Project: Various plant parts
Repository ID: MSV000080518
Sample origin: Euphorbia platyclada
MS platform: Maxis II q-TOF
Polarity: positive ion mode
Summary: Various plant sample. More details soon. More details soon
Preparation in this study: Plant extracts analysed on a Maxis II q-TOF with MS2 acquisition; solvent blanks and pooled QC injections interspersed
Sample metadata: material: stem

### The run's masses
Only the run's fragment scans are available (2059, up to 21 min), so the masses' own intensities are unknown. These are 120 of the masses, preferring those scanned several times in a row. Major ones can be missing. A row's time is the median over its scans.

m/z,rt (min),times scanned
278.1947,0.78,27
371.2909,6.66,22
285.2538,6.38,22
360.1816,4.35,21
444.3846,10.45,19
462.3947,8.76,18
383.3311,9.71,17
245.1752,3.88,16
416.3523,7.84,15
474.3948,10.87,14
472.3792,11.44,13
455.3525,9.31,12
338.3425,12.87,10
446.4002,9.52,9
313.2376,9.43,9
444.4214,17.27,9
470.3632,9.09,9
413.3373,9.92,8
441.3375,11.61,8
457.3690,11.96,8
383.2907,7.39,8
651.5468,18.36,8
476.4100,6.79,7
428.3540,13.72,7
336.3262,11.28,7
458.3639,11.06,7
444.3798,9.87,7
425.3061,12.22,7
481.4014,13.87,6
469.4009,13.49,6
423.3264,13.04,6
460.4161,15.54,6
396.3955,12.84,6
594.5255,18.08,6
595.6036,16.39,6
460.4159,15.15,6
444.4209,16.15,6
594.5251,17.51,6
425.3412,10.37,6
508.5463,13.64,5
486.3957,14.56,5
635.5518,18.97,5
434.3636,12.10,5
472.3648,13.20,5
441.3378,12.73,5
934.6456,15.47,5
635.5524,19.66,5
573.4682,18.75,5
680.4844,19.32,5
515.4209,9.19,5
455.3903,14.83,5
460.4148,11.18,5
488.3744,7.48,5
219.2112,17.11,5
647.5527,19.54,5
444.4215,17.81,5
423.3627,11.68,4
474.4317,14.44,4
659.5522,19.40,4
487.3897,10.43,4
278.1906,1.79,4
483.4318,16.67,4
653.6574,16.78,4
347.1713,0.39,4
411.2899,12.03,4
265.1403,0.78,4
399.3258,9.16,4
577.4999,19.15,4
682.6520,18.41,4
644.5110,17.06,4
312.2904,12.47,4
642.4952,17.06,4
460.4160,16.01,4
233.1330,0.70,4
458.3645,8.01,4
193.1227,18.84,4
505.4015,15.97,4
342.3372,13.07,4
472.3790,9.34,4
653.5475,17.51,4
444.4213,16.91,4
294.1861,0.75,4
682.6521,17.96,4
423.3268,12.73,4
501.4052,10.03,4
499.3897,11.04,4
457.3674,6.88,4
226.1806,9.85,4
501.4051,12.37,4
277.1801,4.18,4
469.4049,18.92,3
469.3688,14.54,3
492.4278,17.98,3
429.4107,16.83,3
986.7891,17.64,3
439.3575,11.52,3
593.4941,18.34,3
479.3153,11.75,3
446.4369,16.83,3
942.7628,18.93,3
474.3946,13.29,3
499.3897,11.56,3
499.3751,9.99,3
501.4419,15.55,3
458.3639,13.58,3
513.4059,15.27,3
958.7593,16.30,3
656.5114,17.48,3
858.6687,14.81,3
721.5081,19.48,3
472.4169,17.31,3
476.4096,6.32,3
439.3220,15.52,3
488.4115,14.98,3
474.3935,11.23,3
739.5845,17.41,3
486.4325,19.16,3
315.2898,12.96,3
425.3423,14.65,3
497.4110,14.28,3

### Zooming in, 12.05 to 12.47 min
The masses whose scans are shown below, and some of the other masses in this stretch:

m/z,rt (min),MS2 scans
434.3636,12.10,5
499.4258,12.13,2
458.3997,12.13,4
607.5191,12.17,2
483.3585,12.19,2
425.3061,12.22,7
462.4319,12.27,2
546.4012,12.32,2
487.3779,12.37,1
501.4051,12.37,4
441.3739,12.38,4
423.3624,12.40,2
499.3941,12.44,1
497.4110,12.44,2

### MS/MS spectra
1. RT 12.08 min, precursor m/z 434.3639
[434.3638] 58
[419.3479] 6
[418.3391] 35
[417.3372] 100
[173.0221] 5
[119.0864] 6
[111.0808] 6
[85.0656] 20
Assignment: Tentative composition C27H48NO3+.
Fragment ions: m/z 434.3638 C27H48NO3+ precursor | m/z 417.3372 C27H45O3+ (NH3 lost) | m/z 119.0864 C9H11+ | m/z 111.0808 C7H11O+ | m/z 85.0656 C5H9O+

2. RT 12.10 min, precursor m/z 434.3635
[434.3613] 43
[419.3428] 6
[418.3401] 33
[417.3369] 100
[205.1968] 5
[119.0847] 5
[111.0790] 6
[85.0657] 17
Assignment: Tentative composition C27H48NO3+.
Fragment ions: m/z 434.3613 C27H48NO3+ precursor | m/z 417.3369 C27H45O3+ (NH3 lost) | m/z 205.1968 C15H25+ | m/z 119.0847 C9H11+ | m/z 111.0790 C7H11O+ | m/z 85.0657 C5H9O+

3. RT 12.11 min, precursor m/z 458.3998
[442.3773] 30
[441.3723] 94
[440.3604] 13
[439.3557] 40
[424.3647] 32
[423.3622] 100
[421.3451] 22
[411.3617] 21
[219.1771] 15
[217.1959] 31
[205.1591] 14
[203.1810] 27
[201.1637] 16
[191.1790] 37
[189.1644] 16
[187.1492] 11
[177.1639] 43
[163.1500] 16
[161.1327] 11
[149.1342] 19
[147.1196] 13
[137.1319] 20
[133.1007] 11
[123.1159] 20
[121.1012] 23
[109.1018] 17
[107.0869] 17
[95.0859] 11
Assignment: C30H52NO2+; most likely C30H48O2 as [M+NH4]+. No structure assigned.
Fragment ions: m/z 441.3723 C30H49O2+ (NH3 lost) | m/z 423.3622 C30H47O+ (H2O + NH3 lost) | m/z 411.3617 C29H47O+ (CH5NO lost) | m/z 217.1959 C16H25+ | m/z 205.1591 C14H21O+ | m/z 201.1637 C15H21+ | m/z 187.1492 C14H19+ | m/z 161.1327 C12H17+ | m/z 133.1007 C10H13+ | m/z 109.1018 C8H13+ | m/z 107.0869 C8H11+ | m/z 95.0859 C7H11+

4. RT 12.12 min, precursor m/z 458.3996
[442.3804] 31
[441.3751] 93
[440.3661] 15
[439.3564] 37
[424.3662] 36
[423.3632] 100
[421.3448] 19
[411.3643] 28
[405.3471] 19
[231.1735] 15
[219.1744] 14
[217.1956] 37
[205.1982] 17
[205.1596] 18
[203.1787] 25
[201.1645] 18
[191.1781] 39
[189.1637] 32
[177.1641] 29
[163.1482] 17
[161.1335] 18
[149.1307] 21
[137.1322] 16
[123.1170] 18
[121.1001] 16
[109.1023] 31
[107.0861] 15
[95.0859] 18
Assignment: The ion is C30H52NO2+.
Fragment ions: m/z 441.3751 C30H49O2+ (NH3 lost) | m/z 423.3632 C30H47O+ (H2O + NH3 lost) | m/z 411.3643 C29H47O+ (CH5NO lost) | m/z 405.3471 C30H45+ (2 H2O + NH3 lost) | m/z 231.1735 C16H23O+ | m/z 219.1744 C15H23O+ | m/z 217.1956 C16H25+ | m/z 205.1596 C14H21O+ | m/z 201.1645 C15H21+ | m/z 161.1335 C12H17+ | m/z 109.1023 C8H13+ | m/z 107.0861 C8H11+ | m/z 95.0859 C7H11+

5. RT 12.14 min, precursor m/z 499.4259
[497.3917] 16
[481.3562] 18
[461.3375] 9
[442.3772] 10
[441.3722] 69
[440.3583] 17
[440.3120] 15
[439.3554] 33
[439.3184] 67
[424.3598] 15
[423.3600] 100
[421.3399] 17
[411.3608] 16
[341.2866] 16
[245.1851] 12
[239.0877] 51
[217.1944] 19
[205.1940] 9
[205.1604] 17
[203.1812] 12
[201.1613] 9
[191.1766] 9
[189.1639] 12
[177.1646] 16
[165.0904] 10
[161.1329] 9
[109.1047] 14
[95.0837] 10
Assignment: The ion is C32H55N2O2+. This ion alone may not settle the call.
Fragment ions: m/z 441.3722 C30H49O2+ (C2H6N2 lost) | m/z 439.3554 C30H47O2+ (C2H8N2 lost) | m/z 424.3598 C29H46NO+ (C3H9NO lost) | m/z 423.3600 C30H47O+ (C2H8N2O lost) | m/z 411.3608 C29H47O+ (C3H8N2O lost) | m/z 341.2866 C24H37O+ | m/z 217.1944 C16H25+ | m/z 205.1940 C15H25+ | m/z 205.1604 C14H21O+ | m/z 165.0904 C10H13O2+ | m/z 161.1329 C12H17+ | m/z 95.0837 C7H11+

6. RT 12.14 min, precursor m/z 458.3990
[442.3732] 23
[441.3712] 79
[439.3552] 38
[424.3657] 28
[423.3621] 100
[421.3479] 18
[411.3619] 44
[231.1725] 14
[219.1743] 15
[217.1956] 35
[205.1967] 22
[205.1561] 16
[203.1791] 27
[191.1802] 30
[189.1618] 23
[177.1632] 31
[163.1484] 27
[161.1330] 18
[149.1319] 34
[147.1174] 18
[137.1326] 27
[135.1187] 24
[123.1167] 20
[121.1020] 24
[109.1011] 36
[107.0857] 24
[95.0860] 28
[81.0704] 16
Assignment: C30H52NO2+; most likely C30H48O2 as [M+NH4]+. No structure assigned.
Fragment ions: m/z 441.3712 C30H49O2+ (NH3 lost) | m/z 423.3621 C30H47O+ (H2O + NH3 lost) | m/z 411.3619 C29H47O+ (CH5NO lost) | m/z 231.1725 C16H23O+ | m/z 219.1743 C15H23O+ | m/z 217.1956 C16H25+ | m/z 205.1967 C15H25+ | m/z 205.1561 C14H21O+ | m/z 161.1330 C12H17+ | m/z 147.1174 C11H15+ | m/z 109.1011 C8H13+ | m/z 107.0857 C8H11+ | m/z 95.0860 C7H11+ | m/z 81.0704 C6H9+

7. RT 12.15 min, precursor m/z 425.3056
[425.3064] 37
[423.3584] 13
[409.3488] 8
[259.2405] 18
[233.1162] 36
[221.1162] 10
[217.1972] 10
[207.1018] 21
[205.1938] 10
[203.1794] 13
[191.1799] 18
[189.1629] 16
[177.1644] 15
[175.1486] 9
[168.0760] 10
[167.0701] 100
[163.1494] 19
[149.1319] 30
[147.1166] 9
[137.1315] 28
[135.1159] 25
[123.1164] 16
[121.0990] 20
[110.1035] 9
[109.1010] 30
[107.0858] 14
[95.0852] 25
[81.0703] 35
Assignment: The ion is C28H41O3+.
Fragment ions: m/z 425.3064 C28H41O3+ precursor | m/z 259.2405 C19H31+ | m/z 233.1162 C14H17O3+ | m/z 221.1162 C13H17O3+ | m/z 217.1972 C16H25+ | m/z 207.1018 C12H15O3+ | m/z 205.1938 C15H25+ | m/z 175.1486 C13H19+ | m/z 167.0701 C9H11O3+ | m/z 147.1166 C11H15+ | m/z 109.1010 C8H13+ | m/z 107.0858 C8H11+ | m/z 95.0852 C7H11+ | m/z 81.0703 C6H9+
Possible structures for C28H40O3 [M+H]+ (probability): 26% COC1=CC(=O)C(C)=C(CC=C(C)CCC=C(C)CCC=C(C)CCC=C(C)C)C1=O | 74% not listed

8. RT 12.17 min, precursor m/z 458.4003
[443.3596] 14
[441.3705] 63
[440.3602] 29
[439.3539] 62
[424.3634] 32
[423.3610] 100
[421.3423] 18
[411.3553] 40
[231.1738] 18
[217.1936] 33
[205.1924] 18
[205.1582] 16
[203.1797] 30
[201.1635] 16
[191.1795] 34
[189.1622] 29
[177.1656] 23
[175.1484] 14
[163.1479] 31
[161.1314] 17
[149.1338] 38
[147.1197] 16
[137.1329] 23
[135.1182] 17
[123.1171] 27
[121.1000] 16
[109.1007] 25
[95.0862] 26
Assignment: C30H52NO2+; most likely C30H48O2 as [M+NH4]+. No structure assigned.
Fragment ions: m/z 441.3705 C30H49O2+ (NH3 lost) | m/z 423.3610 C30H47O+ (H2O + NH3 lost) | m/z 231.1738 C16H23O+ | m/z 217.1936 C16H25+ | m/z 205.1924 C15H25+ | m/z 205.1582 C14H21O+ | m/z 201.1635 C15H21+ | m/z 175.1484 C13H19+ | m/z 161.1314 C12H17+ | m/z 109.1007 C8H13+ | m/z 95.0862 C7H11+

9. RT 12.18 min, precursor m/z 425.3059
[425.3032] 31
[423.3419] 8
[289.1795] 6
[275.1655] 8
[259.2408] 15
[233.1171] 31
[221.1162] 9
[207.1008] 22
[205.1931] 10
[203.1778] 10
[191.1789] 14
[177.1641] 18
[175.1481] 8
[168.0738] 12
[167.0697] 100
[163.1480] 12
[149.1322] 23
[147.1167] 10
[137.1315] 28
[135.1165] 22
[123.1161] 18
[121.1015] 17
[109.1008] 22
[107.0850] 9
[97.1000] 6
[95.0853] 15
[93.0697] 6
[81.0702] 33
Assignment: The ion is C28H41O3+.
Fragment ions: m/z 425.3032 C28H41O3+ precursor | m/z 289.1795 C18H25O3+ | m/z 275.1655 C17H23O3+ | m/z 259.2408 C19H31+ | m/z 233.1171 C14H17O3+ | m/z 221.1162 C13H17O3+ | m/z 207.1008 C12H15O3+ | m/z 205.1931 C15H25+ | m/z 175.1481 C13H19+ | m/z 167.0697 C9H11O3+ | m/z 147.1167 C11H15+ | m/z 109.1008 C8H13+ | m/z 107.0850 C8H11+ | m/z 97.1000 C7H13+ | m/z 95.0853 C7H11+ | m/z 93.0697 C7H9+ | m/z 81.0702 C6H9+
Possible structures for C28H40O3 [M+H]+ (probability): 26% COC1=CC(=O)C(C)=C(CC=C(C)CCC=C(C)CCC=C(C)CCC=C(C)C)C1=O | 74% not listed

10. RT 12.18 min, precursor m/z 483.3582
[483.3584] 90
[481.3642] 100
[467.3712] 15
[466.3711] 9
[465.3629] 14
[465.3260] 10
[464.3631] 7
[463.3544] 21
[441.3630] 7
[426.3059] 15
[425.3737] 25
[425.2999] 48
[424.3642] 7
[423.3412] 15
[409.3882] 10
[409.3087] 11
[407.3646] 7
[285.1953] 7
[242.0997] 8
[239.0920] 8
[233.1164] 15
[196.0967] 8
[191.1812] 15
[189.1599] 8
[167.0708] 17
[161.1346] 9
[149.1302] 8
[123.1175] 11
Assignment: Precursor loses HF to 463.3544.

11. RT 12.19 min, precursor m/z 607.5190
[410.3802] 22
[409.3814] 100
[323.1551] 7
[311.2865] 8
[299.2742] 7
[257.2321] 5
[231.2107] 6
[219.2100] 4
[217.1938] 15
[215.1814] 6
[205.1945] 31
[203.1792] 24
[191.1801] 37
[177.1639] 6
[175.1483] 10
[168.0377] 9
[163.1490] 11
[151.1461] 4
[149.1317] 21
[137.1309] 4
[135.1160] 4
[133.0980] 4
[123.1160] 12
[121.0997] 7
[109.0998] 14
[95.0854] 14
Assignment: Candidate ion formulas, none certain: C40H67N2O2+, score 0.27.

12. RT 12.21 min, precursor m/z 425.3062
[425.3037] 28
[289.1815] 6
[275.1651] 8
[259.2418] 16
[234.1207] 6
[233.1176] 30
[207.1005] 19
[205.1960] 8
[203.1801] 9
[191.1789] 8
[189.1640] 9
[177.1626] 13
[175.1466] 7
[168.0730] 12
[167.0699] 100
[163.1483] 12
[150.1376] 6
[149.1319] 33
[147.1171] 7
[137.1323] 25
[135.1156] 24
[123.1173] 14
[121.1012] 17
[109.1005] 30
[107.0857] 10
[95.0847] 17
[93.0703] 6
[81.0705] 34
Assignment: The ion is C28H41O3+.
Fragment ions: m/z 425.3037 C28H41O3+ precursor | m/z 289.1815 C18H25O3+ | m/z 275.1651 C17H23O3+ | m/z 259.2418 C19H31+ | m/z 233.1176 C14H17O3+ | m/z 207.1005 C12H15O3+ | m/z 205.1960 C15H25+ | m/z 175.1466 C13H19+ | m/z 167.0699 C9H11O3+ | m/z 147.1171 C11H15+ | m/z 109.1005 C8H13+ | m/z 107.0857 C8H11+ | m/z 95.0847 C7H11+ | m/z 93.0703 C7H9+ | m/z 81.0705 C6H9+
Possible structures for C28H40O3 [M+H]+ (probability): 26% COC1=CC(=O)C(C)=C(CC=C(C)CCC=C(C)CCC=C(C)CCC=C(C)C)C1=O | 74% not listed

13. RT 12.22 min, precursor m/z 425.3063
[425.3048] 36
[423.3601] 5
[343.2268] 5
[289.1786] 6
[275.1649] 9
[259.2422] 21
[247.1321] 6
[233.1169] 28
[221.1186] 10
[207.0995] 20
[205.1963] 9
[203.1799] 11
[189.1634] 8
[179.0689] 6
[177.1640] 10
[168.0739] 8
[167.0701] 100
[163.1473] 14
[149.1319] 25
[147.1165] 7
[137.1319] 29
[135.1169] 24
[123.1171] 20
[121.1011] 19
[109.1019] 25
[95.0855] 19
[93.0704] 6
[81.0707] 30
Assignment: The ion is C28H41O3+.
Fragment ions: m/z 425.3048 C28H41O3+ precursor | m/z 343.2268 C22H31O3+ (C6H10 lost) | m/z 289.1786 C18H25O3+ | m/z 275.1649 C17H23O3+ | m/z 259.2422 C19H31+ | m/z 247.1321 C15H19O3+ | m/z 233.1169 C14H17O3+ | m/z 221.1186 C13H17O3+ | m/z 207.0995 C12H15O3+ | m/z 205.1963 C15H25+ | m/z 179.0689 C10H11O3+ | m/z 167.0701 C9H11O3+ | m/z 147.1165 C11H15+ | m/z 109.1019 C8H13+ | m/z 95.0855 C7H11+ | m/z 93.0704 C7H9+ | m/z 81.0707 C6H9+
Possible structures for C28H40O3 [M+H]+ (probability): 26% COC1=CC(=O)C(C)=C(CC=C(C)CCC=C(C)CCC=C(C)CCC=C(C)C)C1=O | 74% not listed

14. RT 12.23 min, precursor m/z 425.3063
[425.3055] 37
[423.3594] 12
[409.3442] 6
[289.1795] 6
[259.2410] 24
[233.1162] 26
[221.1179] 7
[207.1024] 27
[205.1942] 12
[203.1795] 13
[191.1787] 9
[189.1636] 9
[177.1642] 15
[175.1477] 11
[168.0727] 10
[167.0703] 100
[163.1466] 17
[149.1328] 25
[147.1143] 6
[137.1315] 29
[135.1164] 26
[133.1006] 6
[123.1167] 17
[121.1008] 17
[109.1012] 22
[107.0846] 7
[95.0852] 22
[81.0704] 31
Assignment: The ion is C28H41O3+. Class: Prenol lipids.
Fragment ions: m/z 425.3055 C28H41O3+ precursor | m/z 289.1795 C18H25O3+ | m/z 259.2410 C19H31+ | m/z 233.1162 C14H17O3+ | m/z 221.1179 C13H17O3+ | m/z 207.1024 C12H15O3+ | m/z 205.1942 C15H25+ | m/z 175.1477 C13H19+ | m/z 167.0703 C9H11O3+ | m/z 133.1006 C10H13+ | m/z 109.1012 C8H13+ | m/z 107.0846 C8H11+ | m/z 95.0852 C7H11+ | m/z 81.0704 C6H9+
Possible structures for C28H40O3 [M+H]+ (probability): 26% COC1=CC(=O)C(C)=C(CC=C(C)CCC=C(C)CCC=C(C)CCC=C(C)C)C1=O | 74% not listed

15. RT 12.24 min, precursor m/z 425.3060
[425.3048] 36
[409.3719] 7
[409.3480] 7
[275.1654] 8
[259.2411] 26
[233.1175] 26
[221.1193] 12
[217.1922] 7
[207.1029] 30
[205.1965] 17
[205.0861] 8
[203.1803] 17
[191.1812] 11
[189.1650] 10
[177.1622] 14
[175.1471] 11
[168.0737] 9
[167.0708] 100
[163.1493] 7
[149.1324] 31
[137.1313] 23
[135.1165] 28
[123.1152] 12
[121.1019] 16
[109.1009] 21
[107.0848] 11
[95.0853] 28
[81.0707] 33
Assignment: The ion is C28H41O3+.
Fragment ions: m/z 425.3048 C28H41O3+ precursor | m/z 275.1654 C17H23O3+ | m/z 259.2411 C19H31+ | m/z 233.1175 C14H17O3+ | m/z 221.1193 C13H17O3+ | m/z 217.1922 C16H25+ | m/z 207.1029 C12H15O3+ | m/z 205.1965 C15H25+ | m/z 205.0861 C12H13O3+ | m/z 175.1471 C13H19+ | m/z 167.0708 C9H11O3+ | m/z 109.1009 C8H13+ | m/z 107.0848 C8H11+ | m/z 95.0853 C7H11+ | m/z 81.0707 C6H9+
Possible structures for C28H40O3 [M+H]+ (probability): 26% COC1=CC(=O)C(C)=C(CC=C(C)CCC=C(C)CCC=C(C)CCC=C(C)C)C1=O | 74% not listed

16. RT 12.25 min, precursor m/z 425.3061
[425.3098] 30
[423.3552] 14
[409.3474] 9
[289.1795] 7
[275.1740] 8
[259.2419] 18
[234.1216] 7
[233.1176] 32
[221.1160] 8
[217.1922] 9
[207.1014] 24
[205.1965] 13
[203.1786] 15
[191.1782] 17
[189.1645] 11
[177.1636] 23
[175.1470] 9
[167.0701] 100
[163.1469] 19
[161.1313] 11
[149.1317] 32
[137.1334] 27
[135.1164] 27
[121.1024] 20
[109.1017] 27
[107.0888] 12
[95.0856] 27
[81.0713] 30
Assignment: The ion is C28H41O3+.
Fragment ions: m/z 289.1795 C18H25O3+ | m/z 259.2419 C19H31+ | m/z 233.1176 C14H17O3+ | m/z 221.1160 C13H17O3+ | m/z 217.1922 C16H25+ | m/z 207.1014 C12H15O3+ | m/z 205.1965 C15H25+ | m/z 175.1470 C13H19+ | m/z 167.0701 C9H11O3+ | m/z 161.1313 C12H17+ | m/z 109.1017 C8H13+ | m/z 95.0856 C7H11+ | m/z 81.0713 C6H9+
Possible structures for C28H40O3 [M+H]+ (probability): 26% COC1=CC(=O)C(C)=C(CC=C(C)CCC=C(C)CCC=C(C)CCC=C(C)C)C1=O | 74% not listed

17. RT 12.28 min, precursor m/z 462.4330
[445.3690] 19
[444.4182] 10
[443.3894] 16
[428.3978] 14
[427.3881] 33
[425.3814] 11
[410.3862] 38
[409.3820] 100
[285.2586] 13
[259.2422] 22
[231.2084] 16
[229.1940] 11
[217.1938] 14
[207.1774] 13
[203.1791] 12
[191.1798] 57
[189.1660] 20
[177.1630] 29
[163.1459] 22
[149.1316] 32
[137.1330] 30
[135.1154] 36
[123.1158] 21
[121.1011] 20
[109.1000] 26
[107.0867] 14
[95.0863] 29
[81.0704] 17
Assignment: C30H56NO2+; most likely C30H52O2 as [M+NH4]+. No structure assigned.
Fragment ions: m/z 444.4182 C30H54NO+ (H2O lost) | m/z 427.3881 C30H51O+ (H2O + NH3 lost) | m/z 409.3820 C30H49+ (2 H2O + NH3 lost) | m/z 259.2422 C19H31+ | m/z 231.2084 C17H27+ | m/z 229.1940 C17H25+ | m/z 217.1938 C16H25+ | m/z 109.1000 C8H13+ | m/z 107.0867 C8H11+ | m/z 95.0863 C7H11+ | m/z 81.0704 C6H9+

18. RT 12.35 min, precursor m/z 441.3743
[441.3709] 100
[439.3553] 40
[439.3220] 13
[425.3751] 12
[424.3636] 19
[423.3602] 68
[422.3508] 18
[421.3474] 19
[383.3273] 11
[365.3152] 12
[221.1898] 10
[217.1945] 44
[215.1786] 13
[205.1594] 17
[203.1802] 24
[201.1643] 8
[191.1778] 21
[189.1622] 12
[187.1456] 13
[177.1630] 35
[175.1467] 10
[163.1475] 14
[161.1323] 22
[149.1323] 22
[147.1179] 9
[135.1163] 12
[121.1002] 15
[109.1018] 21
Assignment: The ion is C30H49O2+.
Fragment ions: m/z 441.3709 C30H49O2+ precursor | m/z 423.3602 C30H47O+ (H2O lost) | m/z 383.3273 C27H43O+ (C3H6O lost) | m/z 221.1898 C15H25O+ | m/z 217.1945 C16H25+ | m/z 215.1786 C16H23+ | m/z 205.1594 C14H21O+ | m/z 201.1643 C15H21+ | m/z 175.1467 C13H19+ | m/z 161.1323 C12H17+ | m/z 147.1179 C11H15+ | m/z 109.1018 C8H13+

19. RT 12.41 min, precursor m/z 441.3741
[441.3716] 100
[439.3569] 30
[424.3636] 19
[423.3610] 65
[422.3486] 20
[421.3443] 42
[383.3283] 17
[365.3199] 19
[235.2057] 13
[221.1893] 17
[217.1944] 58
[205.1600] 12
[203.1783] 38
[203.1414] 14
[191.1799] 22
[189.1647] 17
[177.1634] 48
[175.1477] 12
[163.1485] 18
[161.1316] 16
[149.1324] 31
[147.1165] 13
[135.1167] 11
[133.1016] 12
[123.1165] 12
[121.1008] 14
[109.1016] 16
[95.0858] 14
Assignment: The ion is C30H49O2+.
Fragment ions: m/z 441.3716 C30H49O2+ precursor | m/z 423.3610 C30H47O+ (H2O lost) | m/z 383.3283 C27H43O+ (C3H6O lost) | m/z 365.3199 C27H41+ (C3H8O2 lost) | m/z 235.2057 C16H27O+ | m/z 221.1893 C15H25O+ | m/z 217.1944 C16H25+ | m/z 205.1600 C14H21O+ | m/z 203.1414 C14H19O+ | m/z 175.1477 C13H19+ | m/z 161.1316 C12H17+ | m/z 147.1165 C11H15+ | m/z 133.1016 C10H13+ | m/z 109.1016 C8H13+ | m/z 95.0858 C7H11+

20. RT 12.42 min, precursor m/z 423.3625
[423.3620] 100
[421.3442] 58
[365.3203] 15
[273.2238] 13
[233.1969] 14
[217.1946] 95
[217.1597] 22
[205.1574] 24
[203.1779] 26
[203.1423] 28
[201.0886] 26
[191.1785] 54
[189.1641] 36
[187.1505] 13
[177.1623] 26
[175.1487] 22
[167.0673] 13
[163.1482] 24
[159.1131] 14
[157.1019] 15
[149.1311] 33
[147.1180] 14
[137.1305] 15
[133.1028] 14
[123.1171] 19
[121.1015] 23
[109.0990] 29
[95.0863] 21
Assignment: The ion is C30H47O+.
Fragment ions: m/z 423.3620 C30H47O+ precursor | m/z 365.3203 C27H41+ (C3H6O lost) | m/z 273.2238 C19H29O+ | m/z 217.1946 C16H25+ | m/z 217.1597 C15H21O+ | m/z 205.1574 C14H21O+ | m/z 203.1423 C14H19O+ | m/z 175.1487 C13H19+ | m/z 157.1019 C12H13+ | m/z 147.1180 C11H15+ | m/z 133.1028 C10H13+ | m/z 95.0863 C7H11+

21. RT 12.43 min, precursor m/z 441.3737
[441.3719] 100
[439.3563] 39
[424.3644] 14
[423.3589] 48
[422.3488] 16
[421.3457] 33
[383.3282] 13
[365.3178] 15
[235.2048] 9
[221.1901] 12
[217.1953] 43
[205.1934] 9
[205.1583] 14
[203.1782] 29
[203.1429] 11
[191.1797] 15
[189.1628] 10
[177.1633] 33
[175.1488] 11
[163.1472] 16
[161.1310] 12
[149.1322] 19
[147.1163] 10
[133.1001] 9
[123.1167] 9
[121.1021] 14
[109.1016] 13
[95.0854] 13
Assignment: The ion is C30H49O2+.
Fragment ions: m/z 441.3719 C30H49O2+ precursor | m/z 423.3589 C30H47O+ (H2O lost) | m/z 383.3282 C27H43O+ (C3H6O lost) | m/z 365.3178 C27H41+ (C3H8O2 lost) | m/z 235.2048 C16H27O+ | m/z 221.1901 C15H25O+ | m/z 217.1953 C16H25+ | m/z 205.1934 C15H25+ | m/z 205.1583 C14H21O+ | m/z 203.1429 C14H19O+ | m/z 175.1488 C13H19+ | m/z 161.1310 C12H17+ | m/z 147.1163 C11H15+ | m/z 133.1001 C10H13+ | m/z 109.1016 C8H13+ | m/z 95.0854 C7H11+

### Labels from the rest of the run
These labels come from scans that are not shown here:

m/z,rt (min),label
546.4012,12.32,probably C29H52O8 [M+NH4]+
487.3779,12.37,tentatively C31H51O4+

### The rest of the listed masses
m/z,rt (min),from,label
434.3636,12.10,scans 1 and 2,tentatively C27H48NO3+
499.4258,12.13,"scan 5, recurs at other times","probably C32H55N2O2+ (perhaps background, or a peak's tail)"
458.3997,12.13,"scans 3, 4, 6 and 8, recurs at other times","probably C30H48O2 [M+NH4]+ (perhaps background, or a peak's tail)"
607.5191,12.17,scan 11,unassigned
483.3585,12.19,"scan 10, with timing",probably [M+K]+ of the molecule that gives 462.4319 (C30H52O2)
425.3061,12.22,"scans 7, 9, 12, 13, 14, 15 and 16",C28H41O3+
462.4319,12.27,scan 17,probably C30H52O2 [M+NH4]+
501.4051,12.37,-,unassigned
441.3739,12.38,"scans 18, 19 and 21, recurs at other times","C30H49O2+ (perhaps background, or a peak's tail)"
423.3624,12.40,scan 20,C30H47O+
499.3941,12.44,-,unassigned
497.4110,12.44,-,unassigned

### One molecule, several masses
- At 12.27 min, 2 masses probably come from one molecule, C30H52O2: 462.4319 [M+NH4]+ and 483.3585 [M+K]+.